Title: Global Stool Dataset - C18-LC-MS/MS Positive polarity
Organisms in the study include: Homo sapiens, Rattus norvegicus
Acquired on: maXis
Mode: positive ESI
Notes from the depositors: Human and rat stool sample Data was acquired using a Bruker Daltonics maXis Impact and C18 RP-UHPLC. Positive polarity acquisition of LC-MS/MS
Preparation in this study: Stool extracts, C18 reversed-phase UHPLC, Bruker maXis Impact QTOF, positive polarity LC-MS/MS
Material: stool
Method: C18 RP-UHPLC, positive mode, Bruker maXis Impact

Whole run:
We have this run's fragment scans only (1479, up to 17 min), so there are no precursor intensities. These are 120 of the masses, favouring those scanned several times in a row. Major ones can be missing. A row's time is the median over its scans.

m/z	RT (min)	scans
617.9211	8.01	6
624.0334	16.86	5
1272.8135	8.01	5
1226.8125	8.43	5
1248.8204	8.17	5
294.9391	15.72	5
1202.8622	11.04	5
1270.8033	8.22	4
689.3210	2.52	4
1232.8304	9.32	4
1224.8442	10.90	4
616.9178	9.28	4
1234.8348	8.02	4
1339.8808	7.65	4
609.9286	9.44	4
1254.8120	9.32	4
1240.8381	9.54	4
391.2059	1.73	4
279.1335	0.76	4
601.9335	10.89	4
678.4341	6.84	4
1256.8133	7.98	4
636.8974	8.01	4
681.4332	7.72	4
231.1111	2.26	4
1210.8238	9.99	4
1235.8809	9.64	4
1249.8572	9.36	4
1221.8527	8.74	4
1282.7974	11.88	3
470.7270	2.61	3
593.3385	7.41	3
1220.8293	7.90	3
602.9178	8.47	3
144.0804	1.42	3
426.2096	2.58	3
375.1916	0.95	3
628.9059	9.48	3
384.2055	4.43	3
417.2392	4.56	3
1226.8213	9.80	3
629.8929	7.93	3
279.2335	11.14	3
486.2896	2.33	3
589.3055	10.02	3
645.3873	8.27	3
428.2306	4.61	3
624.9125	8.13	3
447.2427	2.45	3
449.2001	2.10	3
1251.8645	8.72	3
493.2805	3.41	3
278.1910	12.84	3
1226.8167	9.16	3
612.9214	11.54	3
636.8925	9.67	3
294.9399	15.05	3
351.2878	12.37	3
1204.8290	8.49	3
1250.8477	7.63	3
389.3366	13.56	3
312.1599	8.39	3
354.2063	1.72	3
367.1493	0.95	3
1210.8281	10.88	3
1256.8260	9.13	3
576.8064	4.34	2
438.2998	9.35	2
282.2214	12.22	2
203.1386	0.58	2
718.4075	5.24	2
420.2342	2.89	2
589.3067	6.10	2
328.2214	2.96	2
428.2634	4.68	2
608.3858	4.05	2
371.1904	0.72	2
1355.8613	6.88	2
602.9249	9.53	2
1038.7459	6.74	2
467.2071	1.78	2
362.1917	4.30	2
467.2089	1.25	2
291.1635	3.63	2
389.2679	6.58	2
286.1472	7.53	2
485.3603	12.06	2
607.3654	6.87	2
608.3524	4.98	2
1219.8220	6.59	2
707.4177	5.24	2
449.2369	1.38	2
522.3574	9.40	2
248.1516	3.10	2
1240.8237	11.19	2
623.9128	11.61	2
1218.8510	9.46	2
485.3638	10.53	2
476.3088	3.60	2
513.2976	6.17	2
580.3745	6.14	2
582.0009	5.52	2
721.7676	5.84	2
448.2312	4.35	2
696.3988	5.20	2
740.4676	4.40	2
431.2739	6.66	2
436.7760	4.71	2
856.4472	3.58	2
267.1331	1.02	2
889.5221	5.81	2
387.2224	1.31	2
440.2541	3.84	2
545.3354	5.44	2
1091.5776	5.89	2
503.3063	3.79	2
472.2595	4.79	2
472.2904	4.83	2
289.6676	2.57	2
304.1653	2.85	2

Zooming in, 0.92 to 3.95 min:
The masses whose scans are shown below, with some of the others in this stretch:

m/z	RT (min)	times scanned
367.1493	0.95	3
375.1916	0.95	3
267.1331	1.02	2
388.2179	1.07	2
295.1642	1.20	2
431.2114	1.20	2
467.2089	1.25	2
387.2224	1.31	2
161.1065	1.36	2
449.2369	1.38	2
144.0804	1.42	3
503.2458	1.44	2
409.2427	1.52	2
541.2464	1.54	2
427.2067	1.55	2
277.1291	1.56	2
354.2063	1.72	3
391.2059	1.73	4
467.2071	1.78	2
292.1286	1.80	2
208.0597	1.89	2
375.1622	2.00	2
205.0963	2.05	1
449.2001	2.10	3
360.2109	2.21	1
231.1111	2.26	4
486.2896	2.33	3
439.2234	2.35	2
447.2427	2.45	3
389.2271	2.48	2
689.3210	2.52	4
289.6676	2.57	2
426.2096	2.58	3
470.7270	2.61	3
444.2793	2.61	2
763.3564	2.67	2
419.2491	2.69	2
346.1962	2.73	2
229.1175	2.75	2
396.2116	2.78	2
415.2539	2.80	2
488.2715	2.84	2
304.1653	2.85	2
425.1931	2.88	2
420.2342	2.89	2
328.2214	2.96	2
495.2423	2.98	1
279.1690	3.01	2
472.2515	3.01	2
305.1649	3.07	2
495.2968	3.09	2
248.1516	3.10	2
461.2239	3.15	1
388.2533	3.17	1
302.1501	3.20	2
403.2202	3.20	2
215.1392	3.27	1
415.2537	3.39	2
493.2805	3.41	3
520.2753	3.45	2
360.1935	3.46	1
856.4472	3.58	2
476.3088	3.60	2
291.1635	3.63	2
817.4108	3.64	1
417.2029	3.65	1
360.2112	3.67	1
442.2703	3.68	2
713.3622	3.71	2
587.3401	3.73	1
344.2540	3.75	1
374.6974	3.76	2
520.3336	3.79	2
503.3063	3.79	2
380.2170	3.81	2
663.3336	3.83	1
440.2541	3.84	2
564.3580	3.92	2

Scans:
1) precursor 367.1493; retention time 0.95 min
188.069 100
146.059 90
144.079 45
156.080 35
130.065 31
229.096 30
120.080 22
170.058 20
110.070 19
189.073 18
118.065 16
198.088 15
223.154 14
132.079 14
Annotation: [M+H]+ of C17H22N2O7; best candidate, uncertain: 1-beta-D-Glucopyranosyl-L-tryptophan, NC(Cc1cn(C2OC(CO)C(O)C(O)C2O)c2ccccc12)C(=O)O. (p = 0.68).
Chance of each structure for C17H22N2O7 [M+H]+: 1-beta-D-Glucopyranosyl-L-tryptophan, NC(Cc1cn(C2OC(CO)C(O)C(O)C2O)c2ccccc12)C(=O)O: 0.68; Tryptophan 2-C-mannoside, NC(Cc1c(C2OC(CO)C(O)C(O)C2O)[nH]c2ccccc12)C(=O)O: 0.09; not listed: 0.23
Peak assignments: m/z 118.065 C8H8N+; m/z 120.080 C8H10N+; m/z 130.065 C9H8N+; m/z 144.079 C10H10N+; m/z 146.059 C9H8NO+; m/z 156.080 C11H10N+; m/z 188.069 C11H10NO2+; m/z 229.096 C13H13N2O2+

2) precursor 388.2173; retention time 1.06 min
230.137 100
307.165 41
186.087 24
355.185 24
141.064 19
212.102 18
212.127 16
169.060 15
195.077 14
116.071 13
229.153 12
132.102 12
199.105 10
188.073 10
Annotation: Best ion formula, uncertain: C16H30N5O6+. This scan alone may not settle the call. (p = 0.61).
Peak assignments: m/z 116.071 C5H10NO2+; m/z 132.102 C6H14NO2+; m/z 169.060 C7H9N2O3+; m/z 186.087 C7H12N3O3+; m/z 188.073 C11H10NO2+; m/z 195.077 C9H11N2O3+; m/z 199.105 C4H15N4O5+; m/z 212.102 C9H14N3O3+; m/z 229.153 C11H21N2O3+; m/z 230.137 C11H20NO4+

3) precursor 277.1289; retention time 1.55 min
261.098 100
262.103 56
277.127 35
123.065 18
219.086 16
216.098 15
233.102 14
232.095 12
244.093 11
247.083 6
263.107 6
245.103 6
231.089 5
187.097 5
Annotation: C13H17N4O3+; most likely C13H16N4O3 as [M+H]+. No structure assigned. (p = 0.97). Class: Phenols.
Chance of each structure for C13H16N4O3 [M+H]+: 4-Desmethyltrimethoprim, COc1cc(Cc2cnc(N)nc2N)cc(OC)c1O: 0.27; 3-Desmethyltrimethoprim, COc1cc(Cc2cnc(N)nc2N)cc(O)c1OC: 0.10; 5-[(2,6-diaminopyrimidin-4-yl)methyl]-2,3-dimethoxyphenol, COc1cc(Cc2cc(=N)[nH]c(=N)[nH]2)cc(O)c1OC (in silico): 0.03; not listed: 0.60
Peak assignments: m/z 123.065 C5H7N4+; m/z 187.097 C10H11N4+ loss of C3H6O3; m/z 219.086 C10H11N4O2+ loss of C3H6O; m/z 231.089 C11H11N4O2+ loss of C2H6O; m/z 233.102 C11H13N4O2+ loss of C2H4O; m/z 245.103 C12H13N4O2+ loss of CH4O; m/z 247.083 C11H11N4O3+ loss of C2H6; m/z 261.098 C12H13N4O3+ loss of CH4; m/z 277.127 C13H17N4O3+ precursor

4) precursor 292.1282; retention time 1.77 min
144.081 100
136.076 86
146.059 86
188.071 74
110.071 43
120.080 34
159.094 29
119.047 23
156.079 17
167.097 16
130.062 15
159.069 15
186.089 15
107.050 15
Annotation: C14H18N3O4+; most likely C14H17N3O4 as [M+H]+. No structure assigned. This scan alone may not settle the call. (p = 0.76).
Chance of each structure for C14H17N3O4 [M+H]+: NC(CO)C(=O)NC(Cc1c[nH]c2ccccc12)C(=O)O: 0.18; not listed: 0.82
Peak assignments: m/z 107.050 C7H7O+; m/z 110.071 C5H8N3+; m/z 120.080 C8H10N+; m/z 136.076 C8H10NO+; m/z 144.081 C10H10N+; m/z 146.059 C9H8NO+; m/z 188.071 C11H10NO2+

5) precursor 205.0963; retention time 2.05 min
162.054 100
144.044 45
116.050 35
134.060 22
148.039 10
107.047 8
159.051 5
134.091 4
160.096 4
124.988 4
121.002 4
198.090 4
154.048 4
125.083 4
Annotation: C11H13N2O2+; most likely C11H12N2O2 as [M+H]+. No structure assigned. (p = 0.83).
Peak assignments: m/z 107.047 C7H7O+ loss of C4H6N2O; m/z 116.050 C8H6N+ loss of C3H7NO2; m/z 134.060 C8H8NO+ loss of C3H5NO; m/z 144.044 C9H6NO+ loss of C2H7NO; m/z 148.039 C8H6NO2+ loss of C3H7N; m/z 162.054 C9H8NO2+ loss of C2H5N

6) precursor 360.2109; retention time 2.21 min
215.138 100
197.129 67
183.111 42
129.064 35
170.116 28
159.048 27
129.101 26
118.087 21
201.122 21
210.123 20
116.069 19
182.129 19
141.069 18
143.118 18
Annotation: C16H30N3O6+; most likely C16H29N3O6 as [M+H]+. No structure assigned. This scan alone may not settle the call. (p = 0.81).
Peak assignments: m/z 116.069 C5H10NO2+; m/z 118.087 C5H12NO2+; m/z 129.101 C6H13N2O+; m/z 141.069 C11H9+; m/z 143.118 C7H15N2O+; m/z 170.116 C9H16NO2+; m/z 182.129 C9H16N3O+; m/z 183.111 C9H15N2O2+; m/z 197.129 C10H17N2O2+; m/z 201.122 C9H17N2O3+; m/z 210.123 C10H16N3O2+; m/z 215.138 C10H19N2O3+

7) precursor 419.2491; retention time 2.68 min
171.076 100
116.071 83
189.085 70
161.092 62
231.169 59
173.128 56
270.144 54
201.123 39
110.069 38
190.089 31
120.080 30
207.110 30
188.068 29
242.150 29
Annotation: [M+H]+ of C18H34N4O7; a weak lead is CC(C)CC(NC(=O)C(NC(=O)C(NC(=O)C(N)CO)C(C)O)C(C)C)C(=O)O or something close to it. This scan alone may not settle the call. (p = 0.50).
Chance of each structure for C18H34N4O7 [M+H]+: CC(C)CC(NC(=O)C(NC(=O)C(NC(=O)C(N)CO)C(C)O)C(C)C)C(=O)O: 0.18; CCC(C)C(NC(=O)C(NC(=O)C(NC(=O)C(N)CO)C(C)O)C(C)C)C(=O)O (in silico): 0.03; not listed: 0.79
Peak assignments: m/z 116.071 C5H10NO2+; m/z 120.080 C8H10N+; m/z 161.092 C6H13N2O3+; m/z 171.076 C7H11N2O3+; m/z 173.128 C8H17N2O2+; m/z 189.085 C7H13N2O4+; m/z 201.123 C9H17N2O3+; m/z 207.110 C6H15N4O4+; m/z 231.169 C11H23N2O3+; m/z 242.150 C11H20N3O3+; m/z 270.144 C12H20N3O4+

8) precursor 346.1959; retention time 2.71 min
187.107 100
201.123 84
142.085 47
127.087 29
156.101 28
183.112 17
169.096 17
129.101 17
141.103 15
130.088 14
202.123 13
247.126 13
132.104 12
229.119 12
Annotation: Best ion formula, uncertain: C15H28N3O6+. This scan alone may not settle the call. (p = 0.70).
Chance of each structure for C15H27N3O6 [M+H]+: Val-Asp-Ile, CCC(C)C(NC(=O)C(CC(=O)O)NC(=O)C(N)C(C)C)C(=O)O: 0.10; Asp-Val-Leu, CC(C)CC(NC(=O)C(NC(=O)C(N)CC(=O)O)C(C)C)C(=O)O: 0.04; Leu-Asp-Val, CC(C)CC(N)C(=O)NC(CC(=O)O)C(=O)NC(C(=O)O)C(C)C: 0.03; not listed: 0.83
Peak assignments: m/z 127.087 C6H11N2O+; m/z 129.101 C6H13N2O+; m/z 141.103 C7H13N2O+; m/z 142.085 C7H12NO2+; m/z 156.101 C8H14NO2+; m/z 169.096 C8H13N2O2+; m/z 183.112 C9H15N2O2+; m/z 187.107 C8H15N2O3+; m/z 201.123 C9H17N2O3+; m/z 229.119 C10H17N2O4+; m/z 247.126 C10H19N2O5+ loss of C5H9NO

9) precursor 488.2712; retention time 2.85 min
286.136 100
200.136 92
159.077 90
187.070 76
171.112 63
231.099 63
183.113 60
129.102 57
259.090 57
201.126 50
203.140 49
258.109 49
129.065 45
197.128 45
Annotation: C21H38N5O8+; most likely C21H37N5O8 as [M+H]+. No structure assigned. This scan alone may not settle the call. (p = 0.78).
Peak assignments: m/z 129.065 C5H9N2O2+; m/z 129.102 C6H13N2O+; m/z 159.077 C6H11N2O3+; m/z 171.112 C8H15N2O2+; m/z 183.113 C9H15N2O2+; m/z 197.128 C10H17N2O2+; m/z 203.140 C9H19N2O3+; m/z 231.099 C9H15N2O5+; m/z 258.109 C10H16N3O5+; m/z 286.136 C7H20N5O7+

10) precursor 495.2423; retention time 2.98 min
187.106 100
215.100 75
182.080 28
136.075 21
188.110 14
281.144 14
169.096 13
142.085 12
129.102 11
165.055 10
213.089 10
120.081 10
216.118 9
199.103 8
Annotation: Best ion formula, uncertain: C23H35N4O8+. This scan alone may not settle the call. (p = 0.56).
Peak assignments: m/z 120.081 C8H10N+; m/z 129.102 C6H13N2O+; m/z 136.075 C8H10NO+; m/z 165.055 C9H9O3+; m/z 169.096 C8H13N2O2+; m/z 187.106 C8H15N2O3+; m/z 199.103 C4H15N4O5+; m/z 215.100 C4H15N4O6+; m/z 281.144 C9H21N4O6+

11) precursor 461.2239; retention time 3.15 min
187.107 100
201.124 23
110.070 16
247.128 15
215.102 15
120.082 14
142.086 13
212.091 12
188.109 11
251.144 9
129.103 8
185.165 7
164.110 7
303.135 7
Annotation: Best ion formula, uncertain: C19H33N4O9+. This scan alone may not settle the call. (p = 0.70).
Peak assignments: m/z 110.070 C5H8N3+; m/z 120.082 C8H10N+; m/z 129.103 C6H13N2O+; m/z 142.086 C7H12NO2+; m/z 185.165 C10H21N2O+; m/z 187.107 C8H15N2O3+; m/z 201.124 C9H17N2O3+; m/z 212.091 C10H14NO4+; m/z 215.102 C9H15N2O4+; m/z 247.128 C10H19N2O5+; m/z 303.135 C16H19N2O4+

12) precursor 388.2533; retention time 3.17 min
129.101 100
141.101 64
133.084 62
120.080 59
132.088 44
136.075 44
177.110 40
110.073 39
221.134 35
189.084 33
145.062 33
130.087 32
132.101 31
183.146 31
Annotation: Best ion formula, uncertain: C16H38NO9+. This scan alone may not settle the call. Some main peaks are unassigned, so the spectrum may be mixed.

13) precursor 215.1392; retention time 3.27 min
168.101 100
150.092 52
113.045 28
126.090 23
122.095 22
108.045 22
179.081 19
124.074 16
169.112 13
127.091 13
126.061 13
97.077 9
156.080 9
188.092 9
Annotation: Best ion formula, uncertain: C10H19N2O3+. This scan alone may not settle the call. (p = 0.71).
Peak assignments: m/z 97.077 C5H9N2+; m/z 108.045 C6H6NO+; m/z 122.095 C8H12N+ loss of C2H7NO3; m/z 124.074 C7H10NO+ loss of C3H9NO2; m/z 126.090 C7H12NO+ loss of C3H7NO2; m/z 150.092 C9H12NO+; m/z 168.101 C9H14NO2+ loss of CH5NO

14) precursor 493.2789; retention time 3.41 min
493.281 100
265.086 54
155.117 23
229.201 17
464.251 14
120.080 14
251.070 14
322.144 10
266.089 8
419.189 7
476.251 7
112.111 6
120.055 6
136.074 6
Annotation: C28H37N4O4+; most likely C28H36N4O4 as [M+H]+. No structure assigned. (p = 0.89).
Chance of each structure for C28H36N4O4 [M+H]+: O=C1C2c3cc(ccc3OC2c2ccc(O)cc2)C2CC(O)=NCCCN1CCCCNCCCN2: 0.27; O=C1CC2NCCCNCCCCN(CCCN1)C(=O)C=Cc1ccc(O)c(c1)Oc1ccc2cc1: 0.15; O=C1CC2NCCCNCCCCN(CCCN1)C(=O)C1c3c(cccc32)OC1c1ccc(O)cc1: 0.14; not listed: 0.44
Peak assignments: m/z 112.111 C7H14N+; m/z 120.055 C6H6N3+; m/z 120.080 C8H10N+; m/z 155.117 C8H15N2O+; m/z 229.201 C11H25N4O+; m/z 251.070 C16H11O3+; m/z 265.086 C17H13O3+; m/z 322.144 C20H20NO3+; m/z 464.251 C27H34N3O4+ loss of CH3N; m/z 476.251 C28H34N3O4+ loss of NH3; m/z 493.281 C28H37N4O4+ precursor

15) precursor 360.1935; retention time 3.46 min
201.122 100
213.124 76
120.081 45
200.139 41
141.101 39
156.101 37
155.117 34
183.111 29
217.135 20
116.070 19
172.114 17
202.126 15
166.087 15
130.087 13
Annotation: C19H26N3O4+; most likely C19H25N3O4 as [M+H]+. No structure assigned. (p = 0.81).
Chance of each structure for C19H25N3O4 [M+H]+: Pro-Phe-Pro, O=C(NC(Cc1ccccc1)C(=O)N1CCCC1C(=O)O)C1CCCN1: 0.47; Phe-Pro-Pro, NC(Cc1ccccc1)C(=O)N1CCCC1C(=O)N1CCCC1C(=O)O: 0.05; not listed: 0.48
Peak assignments: m/z 116.070 C5H10NO2+; m/z 120.081 C8H10N+; m/z 130.087 C6H12NO2+; m/z 141.101 C7H13N2O+; m/z 155.117 C8H15N2O+; m/z 156.101 C8H14NO2+; m/z 166.087 C9H12NO2+; m/z 183.111 C9H15N2O2+; m/z 200.139 C9H18N3O2+; m/z 201.122 C9H17N2O3+; m/z 213.124 C10H17N2O3+; m/z 217.135 C13H17N2O+

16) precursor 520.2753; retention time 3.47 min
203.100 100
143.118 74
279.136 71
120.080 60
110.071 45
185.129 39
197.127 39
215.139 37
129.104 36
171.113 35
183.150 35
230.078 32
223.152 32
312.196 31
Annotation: Best ion formula, uncertain: C25H38N5O7+. This scan alone may not settle the call. (p = 0.68).
Peak assignments: m/z 110.071 C5H8N3+; m/z 120.080 C8H10N+; m/z 143.118 C7H15N2O+; m/z 171.113 C8H15N2O2+; m/z 183.150 C10H19N2O+; m/z 185.129 C9H17N2O2+; m/z 197.127 C10H17N2O2+; m/z 215.139 C10H19N2O3+; m/z 230.078 C8H12N3O5+; m/z 312.196 C20H26NO2+

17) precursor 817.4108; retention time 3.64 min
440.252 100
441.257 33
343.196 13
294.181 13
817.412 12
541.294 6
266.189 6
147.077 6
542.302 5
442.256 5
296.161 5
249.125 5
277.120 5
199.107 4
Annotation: Best ion formula, uncertain: C38H57N8O12+. (p = 0.69).
Chance of each structure for C38H56N8O12 [M+H]+: CC(C)C(NC(=O)C1CCCN1C(=O)C1CCCN1C(=O)C(NC(=O)C(Cc1ccccc1)NC(=O)C(N)CCC(=O)O)C(C)O)C(=O)NC(CCC(N)=O)C(=O)O (in silico): 0.15; not listed: 0.85
Peak assignments: m/z 147.077 C5H11N2O3+; m/z 294.181 C15H24N3O3+

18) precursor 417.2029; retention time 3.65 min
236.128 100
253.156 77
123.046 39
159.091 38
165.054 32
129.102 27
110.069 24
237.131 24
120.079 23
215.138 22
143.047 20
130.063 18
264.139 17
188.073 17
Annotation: C22H29N2O6+; most likely C22H28N2O6 as [M+H]+. No structure assigned. This scan alone may not settle the call. (p = 0.88).
Chance of each structure for C22H28N2O6 [M+H]+: O=C(CCc1ccc(O)c(O)c1)NCCCCNC(=O)CCc1ccc(O)c(O)c1 (in silico): 0.17; O=C(CCc1ccc(O)cc1O)NCCCCNC(=O)CCc1ccc(O)cc1O: 0.03; not listed: 0.80
Peak assignments: m/z 120.079 C8H10N+; m/z 123.046 C7H7O2+; m/z 129.102 C6H13N2O+; m/z 130.063 C9H8N+; m/z 159.091 C10H11N2+; m/z 165.054 C9H9O3+; m/z 188.073 C11H10NO2+; m/z 215.138 C10H19N2O3+; m/z 236.128 C13H18NO3+; m/z 264.139 C18H18NO+

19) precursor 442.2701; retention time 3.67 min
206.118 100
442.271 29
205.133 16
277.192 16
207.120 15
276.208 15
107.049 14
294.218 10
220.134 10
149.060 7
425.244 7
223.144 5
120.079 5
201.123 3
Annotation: C25H36N3O4+; most likely C25H35N3O4 as [M+H]+. No structure assigned. (p = 0.86).
Chance of each structure for C25H35N3O4 [M+H]+: NCCCCN(CCCNC(=O)CCc1ccc(O)cc1)C(=O)CCc1ccc(O)cc1 (in silico): 0.11; O=C(CCc1ccc(O)cc1)NCCCCNCCCNC(=O)CCc1ccc(O)cc1 (in silico): 0.05; not listed: 0.84
Peak assignments: m/z 107.049 C7H7O+; m/z 120.079 C8H10N+; m/z 149.060 C9H9O2+; m/z 205.133 C12H17N2O+; m/z 206.118 C12H16NO2+; m/z 220.134 C13H18NO2+; m/z 223.144 C12H19N2O2+; m/z 276.208 C16H26N3O+; m/z 294.218 C16H28N3O2+; m/z 425.244 C25H33N2O4+ loss of NH3; m/z 442.271 C25H36N3O4+ precursor

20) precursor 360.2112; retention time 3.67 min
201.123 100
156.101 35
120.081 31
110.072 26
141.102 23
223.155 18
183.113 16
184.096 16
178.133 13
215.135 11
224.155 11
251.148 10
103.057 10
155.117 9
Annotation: Best ion formula, uncertain: C16H30N3O6+. This scan alone may not settle the call. (p = 0.78).
Peak assignments: m/z 120.081 C8H10N+; m/z 141.102 C7H13N2O+; m/z 155.117 C8H15N2O+; m/z 156.101 C8H14NO2+; m/z 178.133 C10H16N3+; m/z 183.113 C9H15N2O2+; m/z 184.096 C9H14NO3+; m/z 201.123 C9H17N2O3+; m/z 223.155 C10H23O5+; m/z 251.148 C11H23O6+

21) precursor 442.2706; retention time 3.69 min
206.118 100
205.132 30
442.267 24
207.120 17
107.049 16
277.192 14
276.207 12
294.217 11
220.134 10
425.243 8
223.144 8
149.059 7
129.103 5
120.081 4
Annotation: C25H36N3O4+; most likely C25H35N3O4 as [M+H]+. No structure assigned. (p = 0.85). Class: Phenols.
Chance of each structure for C25H35N3O4 [M+H]+: NCCCCN(CCCNC(=O)CCc1ccc(O)cc1)C(=O)CCc1ccc(O)cc1 (in silico): 0.11; O=C(CCc1ccc(O)cc1)NCCCCNCCCNC(=O)CCc1ccc(O)cc1 (in silico): 0.05; not listed: 0.84
Peak assignments: m/z 107.049 C7H7O+; m/z 120.081 C8H10N+; m/z 129.103 C6H13N2O+; m/z 149.059 C9H9O2+; m/z 205.132 C12H17N2O+; m/z 206.118 C12H16NO2+; m/z 220.134 C13H18NO2+; m/z 223.144 C12H19N2O2+; m/z 276.207 C16H26N3O+; m/z 294.217 C16H28N3O2+; m/z 425.243 C25H33N2O4+ loss of NH3; m/z 442.267 C25H36N3O4+ precursor

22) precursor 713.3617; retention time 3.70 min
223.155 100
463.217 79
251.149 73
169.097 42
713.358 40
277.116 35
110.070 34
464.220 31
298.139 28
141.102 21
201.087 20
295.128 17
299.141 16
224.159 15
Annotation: C34H49N8O9+; most likely C34H48N8O9 as [M+H]+. No structure assigned. (p = 0.86).
Chance of each structure for C34H48N8O9 [M+H]+: CCC(C)C(NC(=O)C(N)Cc1cnc[nH]1)C(=O)N1CCCC1C(=O)NC(C)C(=O)NC(CCC(=O)O)C(=O)NC(Cc1ccccc1)C(=O)O (in silico): 0.11; CC(C)CC(NC(=O)C(N)Cc1cnc[nH]1)C(=O)N1CCCC1C(=O)NC(C)C(=O)NC(CCC(=O)O)C(=O)NC(Cc1ccccc1)C(=O)O (in silico): 0.03; not listed: 0.86
Peak assignments: m/z 110.070 C5H8N3+; m/z 141.102 C7H13N2O+; m/z 169.097 C8H13N2O2+; m/z 713.358 C34H49N8O9+ precursor

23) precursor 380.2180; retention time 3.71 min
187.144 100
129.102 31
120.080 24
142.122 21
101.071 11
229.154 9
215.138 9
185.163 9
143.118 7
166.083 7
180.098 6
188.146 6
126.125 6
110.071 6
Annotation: [M+H]+ of C19H29N3O5; a weak lead is Thr-Ile-Phe, CCC(C)C(NC(=O)C(N)C(C)O)C(=O)NC(Cc1ccccc1)C(=O)O or something close to it. (p = 0.52). Class: Polypeptides.
Chance of each structure for C19H29N3O5 [M+H]+: Thr-Ile-Phe, CCC(C)C(NC(=O)C(N)C(C)O)C(=O)NC(Cc1ccccc1)C(=O)O: 0.07; Ile-Thr-Phe, CCC(C)C(N)C(=O)NC(C(=O)NC(Cc1ccccc1)C(=O)O)C(C)O: 0.05; Leu-Thr-Phe, CC(C)CC(N)C(=O)NC(C(=O)NC(Cc1ccccc1)C(=O)O)C(C)O: 0.04; Thr-Leu-Phe, CC(C)CC(NC(=O)C(N)C(C)O)C(=O)NC(Cc1ccccc1)C(=O)O: 0.04; not listed: 0.80
Peak assignments: m/z 101.071 C4H9N2O+; m/z 110.071 C5H8N3+; m/z 120.080 C8H10N+; m/z 129.102 C6H13N2O+; m/z 142.122 C8H16NO+; m/z 143.118 C7H15N2O+; m/z 166.083 C4H12N3O4+; m/z 180.098 C5H14N3O4+; m/z 185.163 C10H21N2O+; m/z 187.144 C9H19N2O2+; m/z 215.138 C10H19N2O3+; m/z 229.154 C11H21N2O3+

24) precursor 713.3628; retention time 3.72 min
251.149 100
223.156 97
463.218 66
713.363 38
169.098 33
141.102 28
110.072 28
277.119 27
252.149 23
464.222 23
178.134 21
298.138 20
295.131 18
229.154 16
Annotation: C34H49N8O9+; most likely C34H48N8O9 as [M+H]+. No structure assigned. This scan alone may not settle the call. (p = 0.82).
Chance of each structure for C34H48N8O9 [M+H]+: CCC(C)C(NC(=O)C(N)Cc1cnc[nH]1)C(=O)N1CCCC1C(=O)NC(C)C(=O)NC(CCC(=O)O)C(=O)NC(Cc1ccccc1)C(=O)O (in silico): 0.09; CC(C)CC(NC(=O)C(N)Cc1cnc[nH]1)C(=O)N1CCCC1C(=O)NC(C)C(=O)NC(CCC(=O)O)C(=O)NC(Cc1ccccc1)C(=O)O (in silico): 0.03; not listed: 0.88
Peak assignments: m/z 110.072 C5H8N3+; m/z 141.102 C7H13N2O+; m/z 169.098 C8H13N2O2+; m/z 178.134 C10H16N3+; m/z 252.149 C16H18N3+; m/z 713.363 C34H49N8O9+ precursor

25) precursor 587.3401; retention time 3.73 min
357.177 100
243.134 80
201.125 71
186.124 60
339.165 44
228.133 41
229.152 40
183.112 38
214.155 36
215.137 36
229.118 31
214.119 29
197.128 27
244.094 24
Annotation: Best ion formula, uncertain: C26H47N6O9+. This scan alone may not settle the call. (p = 0.73).
Peak assignments: m/z 183.112 C9H15N2O2+; m/z 186.124 C8H16N3O2+; m/z 197.128 C10H17N2O2+; m/z 201.125 C9H17N2O3+; m/z 214.119 C9H16N3O3+; m/z 214.155 C10H20N3O2+; m/z 228.133 C10H18N3O3+; m/z 229.152 C11H21N2O3+; m/z 357.177 C15H25N4O6+

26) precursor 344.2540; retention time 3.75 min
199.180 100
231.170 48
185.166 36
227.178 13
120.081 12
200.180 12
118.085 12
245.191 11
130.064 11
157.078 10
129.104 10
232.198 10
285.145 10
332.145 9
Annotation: Best ion formula, uncertain: C17H34N3O4+. (p = 0.78).
Chance of each structure for C17H33N3O4 [M+H]+: Leu-Leu-Val, CC(C)CC(N)C(=O)NC(CC(C)C)C(=O)NC(C(=O)O)C(C)C: 0.34; Ile-Leu-Val, CCC(C)C(N)C(=O)NC(CC(C)C)C(=O)NC(C(=O)O)C(C)C: 0.12; Ile-Ile-Val, CCC(C)C(N)C(=O)NC(C(=O)NC(C(=O)O)C(C)C)C(C)CC: 0.08; Leu-Ile-Val, CCC(C)C(NC(=O)C(N)CC(C)C)C(=O)NC(C(=O)O)C(C)C: 0.05; not listed: 0.41
Peak assignments: m/z 118.085 C5H12NO2+; m/z 120.081 C8H10N+; m/z 129.104 C6H13N2O+; m/z 130.064 C9H8N+; m/z 157.078 C10H9N2+; m/z 185.166 C10H21N2O+; m/z 199.180 C11H23N2O+; m/z 227.178 C12H23N2O2+; m/z 231.170 C11H23N2O3+

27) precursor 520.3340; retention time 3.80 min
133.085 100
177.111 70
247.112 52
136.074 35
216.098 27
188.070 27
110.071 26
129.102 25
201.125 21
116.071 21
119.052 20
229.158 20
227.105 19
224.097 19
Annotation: Best ion formula, uncertain: C22H50NO12+. (p = 0.66).
Peak assignments: m/z 133.085 C6H13O3+; m/z 177.111 C8H17O4+; m/z 188.070 C11H10NO2+; m/z 201.125 C14H17O+; m/z 227.105 C15H15O2+; m/z 229.158 C16H21O+; m/z 247.112 C18H15O+

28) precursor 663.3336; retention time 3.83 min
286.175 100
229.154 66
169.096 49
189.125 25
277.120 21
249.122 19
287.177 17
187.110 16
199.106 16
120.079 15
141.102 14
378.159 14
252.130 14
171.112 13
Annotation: C31H47N6O10+; most likely C31H46N6O10 as [M+H]+. No structure assigned. (p = 0.83). Class: Polypeptides. This scan alone may not settle the call.
Chance of each structure for C31H46N6O10 [M+H]+: CC(NC(=O)C1CCCN1C(=O)C(NC(=O)C(Cc1ccccc1)NC(=O)C(N)CCC(=O)O)C(C)O)C(=O)NC(C(=O)O)C(C)C (in silico): 0.15; not listed: 0.85
Peak assignments: m/z 141.102 C7H13N2O+; m/z 169.096 C8H13N2O2+; m/z 171.112 C8H15N2O2+; m/z 189.125 C8H17N2O3+; m/z 229.154 C11H21N2O3+; m/z 249.122 C13H17N2O3+; m/z 252.130 C7H18N5O5+

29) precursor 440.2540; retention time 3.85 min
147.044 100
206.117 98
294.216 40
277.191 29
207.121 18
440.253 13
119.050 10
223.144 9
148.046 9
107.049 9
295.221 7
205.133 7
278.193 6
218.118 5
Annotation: C25H34N3O4+; most likely C25H33N3O4 as [M+H]+. No structure assigned. (p = 0.98). Class: Cinnamic acids and derivatives.
Chance of each structure for C25H33N3O4 [M+H]+: NCCCCN(CCCNC(=O)CCc1ccc(O)cc1)C(=O)C=Cc1ccc(O)cc1 (in silico): 0.13; O=C(C=Cc1ccc(O)cc1)NCCCCNCCCNC(=O)CCc1ccc(O)cc1 (in silico): 0.09; not listed: 0.78
Peak assignments: m/z 107.049 C7H7O+; m/z 119.050 C8H7O+; m/z 147.044 C9H7O2+; m/z 205.133 C12H17N2O+; m/z 206.117 C12H16NO2+; m/z 218.118 C13H16NO2+; m/z 223.144 C12H19N2O2+; m/z 277.191 C16H25N2O2+; m/z 294.216 C16H28N3O2+; m/z 440.253 C25H34N3O4+ precursor

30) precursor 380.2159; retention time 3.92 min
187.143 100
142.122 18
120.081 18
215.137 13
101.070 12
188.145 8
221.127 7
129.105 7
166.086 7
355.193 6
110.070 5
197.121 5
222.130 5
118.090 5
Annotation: C19H30N3O5+; most likely C19H29N3O5 as [M+H]+. No structure assigned. This scan alone may not settle the call. (p = 0.74).
Chance of each structure for C19H29N3O5 [M+H]+: Thr-Leu-Phe, CC(C)CC(NC(=O)C(N)C(C)O)C(=O)NC(Cc1ccccc1)C(=O)O: 0.07; Thr-Phe-Leu, CC(C)CC(NC(=O)C(Cc1ccccc1)NC(=O)C(N)C(C)O)C(=O)O: 0.04; Thr-Phe-Ile, CCC(C)C(NC(=O)C(Cc1ccccc1)NC(=O)C(N)C(C)O)C(=O)O: 0.03; Thr-Ile-Phe, CCC(C)C(NC(=O)C(N)C(C)O)C(=O)NC(Cc1ccccc1)C(=O)O: 0.03; not listed: 0.83
Peak assignments: m/z 101.070 C4H9N2O+; m/z 110.070 C5H8N3+; m/z 120.081 C8H10N+; m/z 142.122 C8H16NO+; m/z 166.086 C9H12NO2+; m/z 187.143 C9H19N2O2+; m/z 215.137 C10H19N2O3+; m/z 221.127 C12H17N2O2+; m/z 222.130 C16H16N+

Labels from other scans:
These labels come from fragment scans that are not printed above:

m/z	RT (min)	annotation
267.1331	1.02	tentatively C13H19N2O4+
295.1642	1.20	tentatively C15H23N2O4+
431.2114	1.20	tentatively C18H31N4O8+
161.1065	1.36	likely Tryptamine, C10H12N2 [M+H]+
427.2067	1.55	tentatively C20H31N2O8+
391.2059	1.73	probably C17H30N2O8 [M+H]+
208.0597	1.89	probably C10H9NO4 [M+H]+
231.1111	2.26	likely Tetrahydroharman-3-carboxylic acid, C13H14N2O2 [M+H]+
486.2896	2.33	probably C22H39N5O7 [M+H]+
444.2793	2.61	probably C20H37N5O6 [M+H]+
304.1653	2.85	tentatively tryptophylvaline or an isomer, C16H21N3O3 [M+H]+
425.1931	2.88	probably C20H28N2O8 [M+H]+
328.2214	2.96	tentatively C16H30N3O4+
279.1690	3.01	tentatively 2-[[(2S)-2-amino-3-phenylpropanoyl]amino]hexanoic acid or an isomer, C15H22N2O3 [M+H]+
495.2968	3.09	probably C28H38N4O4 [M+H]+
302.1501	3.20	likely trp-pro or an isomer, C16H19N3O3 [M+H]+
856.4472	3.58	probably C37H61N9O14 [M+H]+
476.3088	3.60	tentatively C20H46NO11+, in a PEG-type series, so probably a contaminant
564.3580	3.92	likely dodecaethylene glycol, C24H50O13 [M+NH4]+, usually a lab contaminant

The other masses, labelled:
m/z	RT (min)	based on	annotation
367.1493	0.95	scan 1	tentatively 1-beta-D-Glucopyranosyl-L-tryptophan, C17H22N2O7 [M+H]+
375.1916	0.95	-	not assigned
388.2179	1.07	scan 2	tentatively C16H30N5O6+
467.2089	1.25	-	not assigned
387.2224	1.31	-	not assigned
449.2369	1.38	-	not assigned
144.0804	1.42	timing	probably [M+H-NH3]+ of the molecule that gives 161.1065 (likely Tryptamine)
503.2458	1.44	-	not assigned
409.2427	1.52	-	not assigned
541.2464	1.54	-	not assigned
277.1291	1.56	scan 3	probably C13H16N4O3 [M+H]+
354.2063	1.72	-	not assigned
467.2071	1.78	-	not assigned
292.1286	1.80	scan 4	probably C14H17N3O4 [M+H]+
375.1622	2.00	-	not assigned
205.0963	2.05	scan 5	probably C11H12N2O2 [M+H]+
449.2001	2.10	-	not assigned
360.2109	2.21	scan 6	probably C16H29N3O6 [M+H]+
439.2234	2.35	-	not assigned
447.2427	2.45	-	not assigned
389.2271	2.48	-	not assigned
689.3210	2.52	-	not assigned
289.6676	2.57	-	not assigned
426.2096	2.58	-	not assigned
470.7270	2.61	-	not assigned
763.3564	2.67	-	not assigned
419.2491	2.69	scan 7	tentatively CC(C)CC(NC(=O)C(NC(=O)C(NC(=O)C(N)CO)C(C)O)C(C)C)C(=O)O or an isomer, C18H34N4O7 [M+H]+
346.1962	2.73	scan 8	tentatively C15H28N3O6+
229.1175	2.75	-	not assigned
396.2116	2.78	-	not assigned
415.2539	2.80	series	probably an ethoxylated polymer, one of a series 44.026 Da apart in neutral mass
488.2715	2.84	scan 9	probably C21H37N5O8 [M+H]+
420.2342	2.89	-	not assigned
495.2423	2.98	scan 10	tentatively C23H35N4O8+
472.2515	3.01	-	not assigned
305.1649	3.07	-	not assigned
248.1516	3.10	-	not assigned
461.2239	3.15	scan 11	tentatively C19H33N4O9+
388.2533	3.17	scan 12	tentatively C16H38NO9+ (the spectrum may be mixed), in a PEG-type series, so probably a contaminant
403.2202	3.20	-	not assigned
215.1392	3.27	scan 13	tentatively C10H19N2O3+
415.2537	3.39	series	probably an ethoxylated polymer, one of a series 44.026 Da apart in neutral mass
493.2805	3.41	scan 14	probably C28H36N4O4 [M+H]+
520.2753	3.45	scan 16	tentatively C25H38N5O7+
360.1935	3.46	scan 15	probably C19H25N3O4 [M+H]+
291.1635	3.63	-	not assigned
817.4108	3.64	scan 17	tentatively C38H57N8O12+
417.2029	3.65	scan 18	probably C22H28N2O6 [M+H]+
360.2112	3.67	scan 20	tentatively C16H30N3O6+
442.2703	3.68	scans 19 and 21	probably C25H35N3O4 [M+H]+
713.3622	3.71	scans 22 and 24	probably C34H48N8O9 [M+H]+
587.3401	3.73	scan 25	tentatively C26H47N6O9+
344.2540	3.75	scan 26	tentatively C17H34N3O4+
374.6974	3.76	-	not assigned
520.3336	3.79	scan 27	tentatively C22H50NO12+, in a PEG-type series, so probably a contaminant
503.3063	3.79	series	probably an ethoxylated polymer, one of a series 44.026 Da apart in neutral mass
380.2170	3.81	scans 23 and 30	tentatively Thr-Ile-Phe or an isomer, C19H29N3O5 [M+H]+
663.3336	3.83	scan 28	probably C31H46N6O10 [M+H]+
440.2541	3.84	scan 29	probably C25H33N3O4 [M+H]+

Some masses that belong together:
- At 1.36 min, 2 masses probably come from one molecule, likely Tryptamine (C10H12N2): 161.1065 [M+H]+ and 144.0804 [M+H-NH3]+.